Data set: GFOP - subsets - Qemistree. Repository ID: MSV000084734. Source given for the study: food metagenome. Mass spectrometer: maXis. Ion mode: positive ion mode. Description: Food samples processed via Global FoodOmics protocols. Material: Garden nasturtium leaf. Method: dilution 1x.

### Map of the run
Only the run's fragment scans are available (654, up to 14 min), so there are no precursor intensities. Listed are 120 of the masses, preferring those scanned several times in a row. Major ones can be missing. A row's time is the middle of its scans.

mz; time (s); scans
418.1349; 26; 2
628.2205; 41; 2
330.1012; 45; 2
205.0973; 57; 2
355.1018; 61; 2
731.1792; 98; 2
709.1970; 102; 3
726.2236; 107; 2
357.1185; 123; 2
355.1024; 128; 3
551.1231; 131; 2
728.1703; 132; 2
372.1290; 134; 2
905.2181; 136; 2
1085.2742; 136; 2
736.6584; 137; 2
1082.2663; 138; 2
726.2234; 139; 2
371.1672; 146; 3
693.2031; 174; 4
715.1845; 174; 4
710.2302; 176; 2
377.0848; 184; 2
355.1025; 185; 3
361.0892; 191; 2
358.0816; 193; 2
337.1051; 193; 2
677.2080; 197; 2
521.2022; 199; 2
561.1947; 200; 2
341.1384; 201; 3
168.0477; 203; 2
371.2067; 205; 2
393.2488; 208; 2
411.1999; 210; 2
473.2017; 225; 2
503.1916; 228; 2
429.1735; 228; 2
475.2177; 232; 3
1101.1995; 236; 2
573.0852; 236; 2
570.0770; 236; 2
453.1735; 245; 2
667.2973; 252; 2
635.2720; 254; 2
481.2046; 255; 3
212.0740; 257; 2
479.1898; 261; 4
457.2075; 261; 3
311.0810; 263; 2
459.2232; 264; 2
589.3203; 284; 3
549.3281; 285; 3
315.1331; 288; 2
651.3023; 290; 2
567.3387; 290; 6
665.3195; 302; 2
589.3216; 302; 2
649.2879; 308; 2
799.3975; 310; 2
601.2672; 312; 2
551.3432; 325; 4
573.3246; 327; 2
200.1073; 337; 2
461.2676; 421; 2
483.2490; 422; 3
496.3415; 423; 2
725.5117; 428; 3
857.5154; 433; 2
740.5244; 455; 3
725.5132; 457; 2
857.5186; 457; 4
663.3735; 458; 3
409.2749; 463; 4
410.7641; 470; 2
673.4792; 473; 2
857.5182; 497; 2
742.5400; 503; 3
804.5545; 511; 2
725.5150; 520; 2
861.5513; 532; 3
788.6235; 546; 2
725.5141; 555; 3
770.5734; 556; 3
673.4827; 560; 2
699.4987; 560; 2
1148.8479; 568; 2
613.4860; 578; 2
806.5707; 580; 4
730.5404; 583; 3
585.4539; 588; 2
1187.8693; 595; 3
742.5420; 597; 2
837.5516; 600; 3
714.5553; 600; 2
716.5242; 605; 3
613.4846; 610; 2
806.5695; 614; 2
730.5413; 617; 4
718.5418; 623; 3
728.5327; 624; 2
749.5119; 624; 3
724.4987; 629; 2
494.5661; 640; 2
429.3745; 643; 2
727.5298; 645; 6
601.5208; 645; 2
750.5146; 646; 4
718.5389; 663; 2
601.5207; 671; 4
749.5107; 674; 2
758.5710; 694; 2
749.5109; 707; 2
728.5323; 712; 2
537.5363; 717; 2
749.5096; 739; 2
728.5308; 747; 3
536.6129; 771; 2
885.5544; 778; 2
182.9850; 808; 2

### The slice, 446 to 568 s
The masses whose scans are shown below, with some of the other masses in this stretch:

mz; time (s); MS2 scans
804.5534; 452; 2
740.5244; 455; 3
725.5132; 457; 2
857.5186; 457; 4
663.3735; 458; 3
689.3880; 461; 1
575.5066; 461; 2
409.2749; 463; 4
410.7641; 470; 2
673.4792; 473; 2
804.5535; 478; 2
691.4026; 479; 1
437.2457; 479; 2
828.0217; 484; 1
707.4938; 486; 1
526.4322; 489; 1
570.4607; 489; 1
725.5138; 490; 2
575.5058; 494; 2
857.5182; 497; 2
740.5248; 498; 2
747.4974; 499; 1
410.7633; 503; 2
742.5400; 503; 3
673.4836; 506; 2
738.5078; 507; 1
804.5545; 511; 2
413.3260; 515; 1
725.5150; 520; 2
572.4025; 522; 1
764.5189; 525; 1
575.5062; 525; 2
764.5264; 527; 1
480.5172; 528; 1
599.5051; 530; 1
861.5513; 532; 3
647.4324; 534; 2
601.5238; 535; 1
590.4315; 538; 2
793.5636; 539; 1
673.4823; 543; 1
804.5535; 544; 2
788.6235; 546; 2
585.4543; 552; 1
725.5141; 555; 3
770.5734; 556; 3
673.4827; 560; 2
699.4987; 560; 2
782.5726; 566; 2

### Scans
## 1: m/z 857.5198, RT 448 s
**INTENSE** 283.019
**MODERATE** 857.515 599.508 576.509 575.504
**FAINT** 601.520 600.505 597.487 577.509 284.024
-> [M+Na]+ of PI 34:2, C43H79O13P.
Assigned peaks:
- 857.515 C43H79NaO13P+ precursor
- 575.504 C37H67O4+
- 283.019 C6H13NaO9P+

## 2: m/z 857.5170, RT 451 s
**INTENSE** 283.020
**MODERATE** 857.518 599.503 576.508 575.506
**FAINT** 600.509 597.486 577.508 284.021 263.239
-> C43H79NaO13P+; most likely C43H79O13P as [M+Na]+. No structure assigned. Class: Glycerophospholipids.
Assigned peaks:
- 857.518 C43H79NaO13P+ precursor
- 575.506 C37H67O4+
- 283.020 C6H13NaO9P+

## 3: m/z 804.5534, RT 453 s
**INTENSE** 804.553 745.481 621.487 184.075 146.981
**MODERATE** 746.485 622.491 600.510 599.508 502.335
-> The ion is C44H80NNaO8P+. Class: Glycerophospholipids.
Assigned peaks:
- 745.481 C41H71NaO8P+ (C3H9N lost)
- 599.508 C42H65NO+•
- 146.981 C2H5NaO4P+

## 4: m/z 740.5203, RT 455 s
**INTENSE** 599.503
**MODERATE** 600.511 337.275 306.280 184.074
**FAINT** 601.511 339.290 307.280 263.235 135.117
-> The ion is C41H75NO8P+. Class: Glycerophospholipids.
Assigned peaks:
- 600.511 C35H71NO4P+
- 599.503 C39H67O4+
- 339.290 C21H39O3+
- 337.275 C21H37O3+
- 306.280 C20H36NO+
- 184.074 C5H15NO4P+
- 135.117 C10H15+

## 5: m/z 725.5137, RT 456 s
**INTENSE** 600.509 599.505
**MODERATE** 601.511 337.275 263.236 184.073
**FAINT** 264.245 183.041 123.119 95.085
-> C41H74O8P+; most likely C41H73O8P as [M+H]+. No structure assigned.
Assigned peaks:
- 599.505 C39H67O4+
- 337.275 C21H37O3+
- 95.085 C7H11+

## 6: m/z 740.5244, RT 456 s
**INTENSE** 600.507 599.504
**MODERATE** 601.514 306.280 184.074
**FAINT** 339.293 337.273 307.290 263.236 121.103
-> The ion is C41H75NO8P+. Class: Glycerophospholipids.
Assigned peaks:
- 599.504 C39H67O4+
- 337.273 C21H37O3+
- 306.280 C20H36NO+
- 184.074 C5H15NO4P+

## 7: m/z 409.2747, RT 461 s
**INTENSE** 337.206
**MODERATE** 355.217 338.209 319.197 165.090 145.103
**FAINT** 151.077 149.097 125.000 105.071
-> Small ions: 149.097 C10H13O+. No formula scored well. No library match.

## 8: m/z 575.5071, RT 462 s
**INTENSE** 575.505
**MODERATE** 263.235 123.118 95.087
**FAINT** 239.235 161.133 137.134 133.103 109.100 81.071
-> Small ions: 161.133 C12H17+. No formula scored well. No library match.

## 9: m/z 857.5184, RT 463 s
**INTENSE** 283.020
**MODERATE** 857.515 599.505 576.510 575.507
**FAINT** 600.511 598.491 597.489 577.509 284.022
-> [M+Na]+ of PI 34:2, C43H79O13P.
Assigned peaks:
- 857.515 C43H79NaO13P+ precursor
- 599.505 C39H67O4+
- 597.489 C39H65O4+
- 283.020 C6H13NaO9P+

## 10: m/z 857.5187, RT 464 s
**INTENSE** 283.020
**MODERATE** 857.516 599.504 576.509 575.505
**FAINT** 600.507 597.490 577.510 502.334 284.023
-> [M+Na]+ of PI 34:2, C43H79O13P.
Assigned peaks:
- 857.516 C43H79NaO13P+ precursor
- 599.504 C39H67O4+
- 597.490 C39H65O4+
- 575.505 C37H67O4+
- 283.020 C6H13NaO9P+

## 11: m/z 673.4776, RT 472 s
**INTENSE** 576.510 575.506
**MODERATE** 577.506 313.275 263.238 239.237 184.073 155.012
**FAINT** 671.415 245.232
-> C37H70O8P+; most likely C37H69O8P as [M+H]+. No structure assigned. Class: Glycerophospholipids.
Assigned peaks:
- 575.506 C37H67O4+ (H3PO4 lost)
- 313.275 C19H37O3+
- 263.238 C18H31O+
- 239.237 C16H31O+
- 155.012 C3H8O5P+

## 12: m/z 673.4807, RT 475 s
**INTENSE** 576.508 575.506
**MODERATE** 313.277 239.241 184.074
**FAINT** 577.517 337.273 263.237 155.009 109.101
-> Tentative composition C37H70O8P+. This spectrum alone may not be enough to confirm it.
Assigned peaks:
- 577.517 C37H69O4+ (HO4P lost)
- 575.506 C37H67O4+ (H3PO4 lost)
- 337.273 C21H37O3+
- 263.237 C18H31O+
- 109.101 C8H13+

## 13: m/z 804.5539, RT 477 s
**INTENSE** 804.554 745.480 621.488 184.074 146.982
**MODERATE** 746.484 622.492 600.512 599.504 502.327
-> The ion is C44H80NNaO8P+. Class: Glycerophospholipids.
Assigned peaks:
- 804.554 C44H80NNaO8P+ precursor
- 746.484 C41H72NaO8P+•
- 745.480 C41H71NaO8P+ (C3H9N lost)
- 502.327 C24H50NNaO6P+
- 146.982 C2H5NaO4P+

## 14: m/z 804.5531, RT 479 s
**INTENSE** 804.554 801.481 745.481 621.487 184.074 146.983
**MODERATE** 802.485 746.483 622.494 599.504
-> The ion is C44H80NNaO8P+. Class: Glycerophospholipids.
Assigned peaks:
- 804.554 C44H80NNaO8P+ precursor
- 745.481 C41H71NaO8P+ (C3H9N lost)
- 146.983 C2H5NaO4P+

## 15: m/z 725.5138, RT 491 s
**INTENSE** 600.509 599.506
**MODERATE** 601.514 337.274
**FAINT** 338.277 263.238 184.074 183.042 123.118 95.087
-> C41H74O8P+; most likely C41H73O8P as [M+H]+. No structure assigned.
Assigned peaks:
- 599.506 C39H67O4+
- 337.274 C21H37O3+
- 263.238 C18H31O+
- 183.042 C5H12O5P+
- 123.118 C9H15+

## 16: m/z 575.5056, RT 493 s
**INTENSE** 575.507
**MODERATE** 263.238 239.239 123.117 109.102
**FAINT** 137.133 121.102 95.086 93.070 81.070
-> The ion is C37H67O4+. Class: Glycerolipids.
Assigned peaks:
- 575.507 C37H67O4+ precursor
- 263.238 C18H31O+
- 137.133 C10H17+
- 123.117 C9H15+
- 109.102 C8H13+
- 95.086 C7H11+
- 93.070 C7H9+
- 81.070 C6H9+

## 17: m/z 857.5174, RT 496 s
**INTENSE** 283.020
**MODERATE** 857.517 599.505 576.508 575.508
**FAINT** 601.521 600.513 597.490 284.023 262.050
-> [M+Na]+ of PI 34:2, C43H79O13P.
Assigned peaks:
- 857.517 C43H79NaO13P+ precursor
- 601.521 C39H69O4+
- 599.505 C39H67O4+
- 283.020 C6H13NaO9P+

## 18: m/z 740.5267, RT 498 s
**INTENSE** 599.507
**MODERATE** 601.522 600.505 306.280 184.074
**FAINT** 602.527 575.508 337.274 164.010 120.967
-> The ion is C41H75NO8P+. Class: Glycerophospholipids.
Assigned peaks:
- 601.522 C39H69O4+
- 337.274 C21H37O3+
- 306.280 C20H36NO+
- 184.074 C5H15NO4P+
- 164.010 C4H7NO4P+

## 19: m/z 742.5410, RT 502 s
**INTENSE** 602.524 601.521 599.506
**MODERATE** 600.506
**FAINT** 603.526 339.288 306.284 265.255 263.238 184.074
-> The ion is C41H77NO8P+. Class: Glycerophospholipids.
Assigned peaks:
- 601.521 C39H69O4+
- 599.506 C39H67O4+
- 184.074 C5H15NO4P+

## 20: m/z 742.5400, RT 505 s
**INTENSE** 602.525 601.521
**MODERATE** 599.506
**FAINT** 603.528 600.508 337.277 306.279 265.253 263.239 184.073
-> The ion is C41H77NO8P+. Class: Glycerophospholipids.
Assigned peaks:
- 601.521 C39H69O4+
- 599.506 C39H67O4+
- 306.279 C20H36NO+
- 265.253 C18H33O+
- 184.073 C5H15NO4P+

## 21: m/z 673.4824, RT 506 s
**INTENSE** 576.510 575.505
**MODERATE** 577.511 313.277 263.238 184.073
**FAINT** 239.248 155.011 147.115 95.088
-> C37H70O8P+; most likely C37H69O8P as [M+H]+. No structure assigned. Class: Glycerophospholipids.
Assigned peaks:
- 575.505 C37H67O4+ (H3PO4 lost)
- 263.238 C18H31O+
- 155.011 C3H8O5P+

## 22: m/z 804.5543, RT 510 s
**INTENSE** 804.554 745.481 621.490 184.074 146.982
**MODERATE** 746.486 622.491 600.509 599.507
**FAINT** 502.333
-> The ion is C44H80NNaO8P+. Class: Glycerophospholipids.
Assigned peaks:
- 804.554 C44H80NNaO8P+ precursor
- 745.481 C41H71NaO8P+ (C3H9N lost)
- 621.490 C41H65O4+
- 146.982 C2H5NaO4P+

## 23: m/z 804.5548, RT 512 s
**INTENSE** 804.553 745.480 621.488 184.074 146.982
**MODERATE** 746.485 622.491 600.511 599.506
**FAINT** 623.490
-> The ion is C44H80NNaO8P+. Class: Glycerophospholipids.
Assigned peaks:
- 804.553 C44H80NNaO8P+ precursor
- 746.485 C41H72NaO8P+•
- 745.480 C41H71NaO8P+ (C3H9N lost)
- 599.506 C39H67O4+
- 146.982 C2H5NaO4P+

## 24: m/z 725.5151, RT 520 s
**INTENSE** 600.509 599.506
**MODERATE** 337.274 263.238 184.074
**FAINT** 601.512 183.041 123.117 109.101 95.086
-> C41H74O8P+; most likely C41H73O8P as [M+H]+. No structure assigned.
Assigned peaks:
- 599.506 C39H67O4+
- 337.274 C21H37O3+
- 263.238 C18H31O+
- 183.041 C5H12O5P+
- 109.101 C8H13+
- 95.086 C7H11+

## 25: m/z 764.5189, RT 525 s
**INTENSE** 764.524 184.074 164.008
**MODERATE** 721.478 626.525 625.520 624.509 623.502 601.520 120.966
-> The ion is C41H76NNaO8P+. Class: Glycerophospholipids.
Assigned peaks:
- 764.524 C41H76NNaO8P+ precursor
- 721.478 C39H71NaO8P+ (C2H5N lost)
- 601.520 C39H69O4+
- 164.008 C2H8NNaO4P+

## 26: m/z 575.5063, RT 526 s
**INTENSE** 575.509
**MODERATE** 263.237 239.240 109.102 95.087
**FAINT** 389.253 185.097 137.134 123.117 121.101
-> Small ions: 123.117 C9H15+, 121.101 C9H13+. No formula scored well. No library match.

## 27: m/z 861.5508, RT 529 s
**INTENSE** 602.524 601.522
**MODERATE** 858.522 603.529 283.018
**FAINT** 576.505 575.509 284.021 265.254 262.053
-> C45H82O13P+; most likely C45H81O13P as [M+H]+. No structure assigned.
Assigned peaks:
- 601.522 C39H69O4+

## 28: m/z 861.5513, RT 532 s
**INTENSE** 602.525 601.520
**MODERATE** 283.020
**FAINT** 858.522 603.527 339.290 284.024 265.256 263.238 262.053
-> C45H82O13P+; most likely C45H81O13P as [M+H]+. No structure assigned.
Assigned peaks:
- 601.520 C39H69O4+
- 263.238 C18H31O+

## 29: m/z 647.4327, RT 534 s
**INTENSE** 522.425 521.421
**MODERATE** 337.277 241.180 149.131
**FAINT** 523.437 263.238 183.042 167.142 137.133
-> C34H64O9P+; most likely C34H63O9P as [M+H]+. No structure assigned.
Possible structures for C34H63O9P [M+H]+ (probability):
- CCCCCC=CCC=CCCCCCCCC(=O)OC(COC(=O)CCCCCCCCCCO)COP(=O)(O)OCC (in silico) (0.11)
- CCCCCC=CCC=CCCCCCCCC(=O)OCC(COP(=O)(O)OCC)OC(=O)CCCCCCCCCCO (in silico) (0.05)
- other (0.84)
Assigned peaks:
- 523.437 C32H59O5+
- 521.421 C32H57O5+
- 263.238 C18H31O+
- 241.180 C14H25O3+
- 183.042 C5H12O5P+
- 167.142 C11H19O+
- 137.133 C10H17+

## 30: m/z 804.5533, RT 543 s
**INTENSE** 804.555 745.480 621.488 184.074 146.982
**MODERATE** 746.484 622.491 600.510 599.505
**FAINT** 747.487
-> Tentatively the lipid PC 36:4 (C44H80NO8P, [M+Na]+).
Assigned peaks:
- 804.555 C44H80NNaO8P+ precursor
- 746.484 C41H72NaO8P+•
- 745.480 C41H71NaO8P+ (C3H9N lost)
- 599.505 C39H67O4+
- 146.982 C2H5NaO4P+

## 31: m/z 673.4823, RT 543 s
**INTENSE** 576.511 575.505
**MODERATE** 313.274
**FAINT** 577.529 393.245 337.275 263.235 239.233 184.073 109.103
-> C37H70O8P+; most likely C37H69O8P as [M+H]+. No structure assigned. Class: Glycerophospholipids.
Assigned peaks:
- 575.505 C37H67O4+ (H3PO4 lost)
- 337.275 C21H37O3+
- 313.274 C19H37O3+

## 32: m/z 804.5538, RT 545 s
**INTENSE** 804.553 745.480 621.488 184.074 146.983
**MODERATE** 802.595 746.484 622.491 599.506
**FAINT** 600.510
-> The ion is C44H80NNaO8P+. Class: Glycerophospholipids.
Assigned peaks:
- 804.553 C44H80NNaO8P+ precursor
- 745.480 C41H71NaO8P+ (C3H9N lost)
- 146.983 C2H5NaO4P+

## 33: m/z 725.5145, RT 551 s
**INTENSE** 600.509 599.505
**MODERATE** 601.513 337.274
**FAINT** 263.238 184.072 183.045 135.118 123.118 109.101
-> C41H74O8P+; most likely C41H73O8P as [M+H]+. No structure assigned.
Assigned peaks:
- 599.505 C39H67O4+
- 337.274 C21H37O3+
- 183.045 C12H7O2+

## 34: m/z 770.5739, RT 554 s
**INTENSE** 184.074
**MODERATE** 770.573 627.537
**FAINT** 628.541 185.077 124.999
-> Tentative composition C43H81NO8P+. Class: Glycerophospholipids.
Assigned peaks:
- 770.573 C43H81NO8P+ precursor
- 627.537 C41H71O4+
- 184.074 C5H15NO4P+

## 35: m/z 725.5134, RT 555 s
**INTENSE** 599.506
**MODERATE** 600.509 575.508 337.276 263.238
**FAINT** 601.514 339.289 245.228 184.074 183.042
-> C41H74O8P+; most likely C41H73O8P as [M+H]+. No structure assigned.
Assigned peaks:
- 599.506 C39H67O4+
- 339.289 C21H39O3+
- 263.238 C18H31O+
- 245.228 C18H29+
- 183.042 C5H12O5P+

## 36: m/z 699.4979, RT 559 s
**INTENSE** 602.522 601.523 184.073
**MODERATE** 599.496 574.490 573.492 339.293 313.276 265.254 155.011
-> Losses from the precursor: H3PO4 to 601.523. No formula scored well. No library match.

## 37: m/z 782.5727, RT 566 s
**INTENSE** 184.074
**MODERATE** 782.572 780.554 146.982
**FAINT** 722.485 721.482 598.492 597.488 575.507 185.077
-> Tentative composition C44H81NO8P+. Class: Glycerophospholipids.
Assigned peaks:
- 782.572 C44H81NO8P+ precursor
- 184.074 C5H15NO4P+

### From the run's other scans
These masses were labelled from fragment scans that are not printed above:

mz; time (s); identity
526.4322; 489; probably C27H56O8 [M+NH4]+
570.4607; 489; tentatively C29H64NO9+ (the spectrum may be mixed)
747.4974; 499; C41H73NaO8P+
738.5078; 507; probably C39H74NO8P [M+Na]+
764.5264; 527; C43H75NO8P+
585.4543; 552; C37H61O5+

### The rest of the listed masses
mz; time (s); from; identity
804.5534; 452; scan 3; C44H80NNaO8P+
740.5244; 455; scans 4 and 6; C41H75NO8P+
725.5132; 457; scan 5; probably C41H73O8P [M+H]+
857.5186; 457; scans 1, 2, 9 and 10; PI 34:2, C43H79O13P [M+Na]+
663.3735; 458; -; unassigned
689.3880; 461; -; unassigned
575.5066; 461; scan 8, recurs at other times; unassigned (perhaps background, or a peak's tail)
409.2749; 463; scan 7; unassigned
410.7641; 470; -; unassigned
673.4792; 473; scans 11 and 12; probably C37H69O8P [M+H]+
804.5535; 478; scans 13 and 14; C44H80NNaO8P+
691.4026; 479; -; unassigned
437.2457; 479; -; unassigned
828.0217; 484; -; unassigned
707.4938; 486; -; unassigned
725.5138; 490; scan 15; probably C41H73O8P [M+H]+
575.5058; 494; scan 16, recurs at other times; C37H67O4+ (perhaps background, or a peak's tail)
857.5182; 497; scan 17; PI 34:2, C43H79O13P [M+Na]+
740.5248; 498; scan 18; C41H75NO8P+
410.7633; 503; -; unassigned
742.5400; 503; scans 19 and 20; C41H77NO8P+
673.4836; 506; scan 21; probably C37H69O8P [M+H]+
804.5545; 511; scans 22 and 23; C44H80NNaO8P+
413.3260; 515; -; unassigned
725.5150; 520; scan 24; probably C41H73O8P [M+H]+
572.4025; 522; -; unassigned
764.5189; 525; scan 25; C41H76NNaO8P+
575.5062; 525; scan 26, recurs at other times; unassigned (perhaps background, or a peak's tail)
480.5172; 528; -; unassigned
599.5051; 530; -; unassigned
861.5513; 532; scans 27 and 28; probably C45H81O13P [M+H]+
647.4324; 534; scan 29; probably C34H63O9P [M+H]+
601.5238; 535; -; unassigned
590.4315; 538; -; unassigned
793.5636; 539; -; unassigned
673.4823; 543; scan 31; probably C37H69O8P [M+H]+
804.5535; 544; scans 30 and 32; tentatively PC 36:4, C44H80NO8P [M+Na]+
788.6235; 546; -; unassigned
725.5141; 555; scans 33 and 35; probably C41H73O8P [M+H]+
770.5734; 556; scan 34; tentatively C43H81NO8P+
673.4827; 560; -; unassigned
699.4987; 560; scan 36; unassigned
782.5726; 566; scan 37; tentatively C44H81NO8P+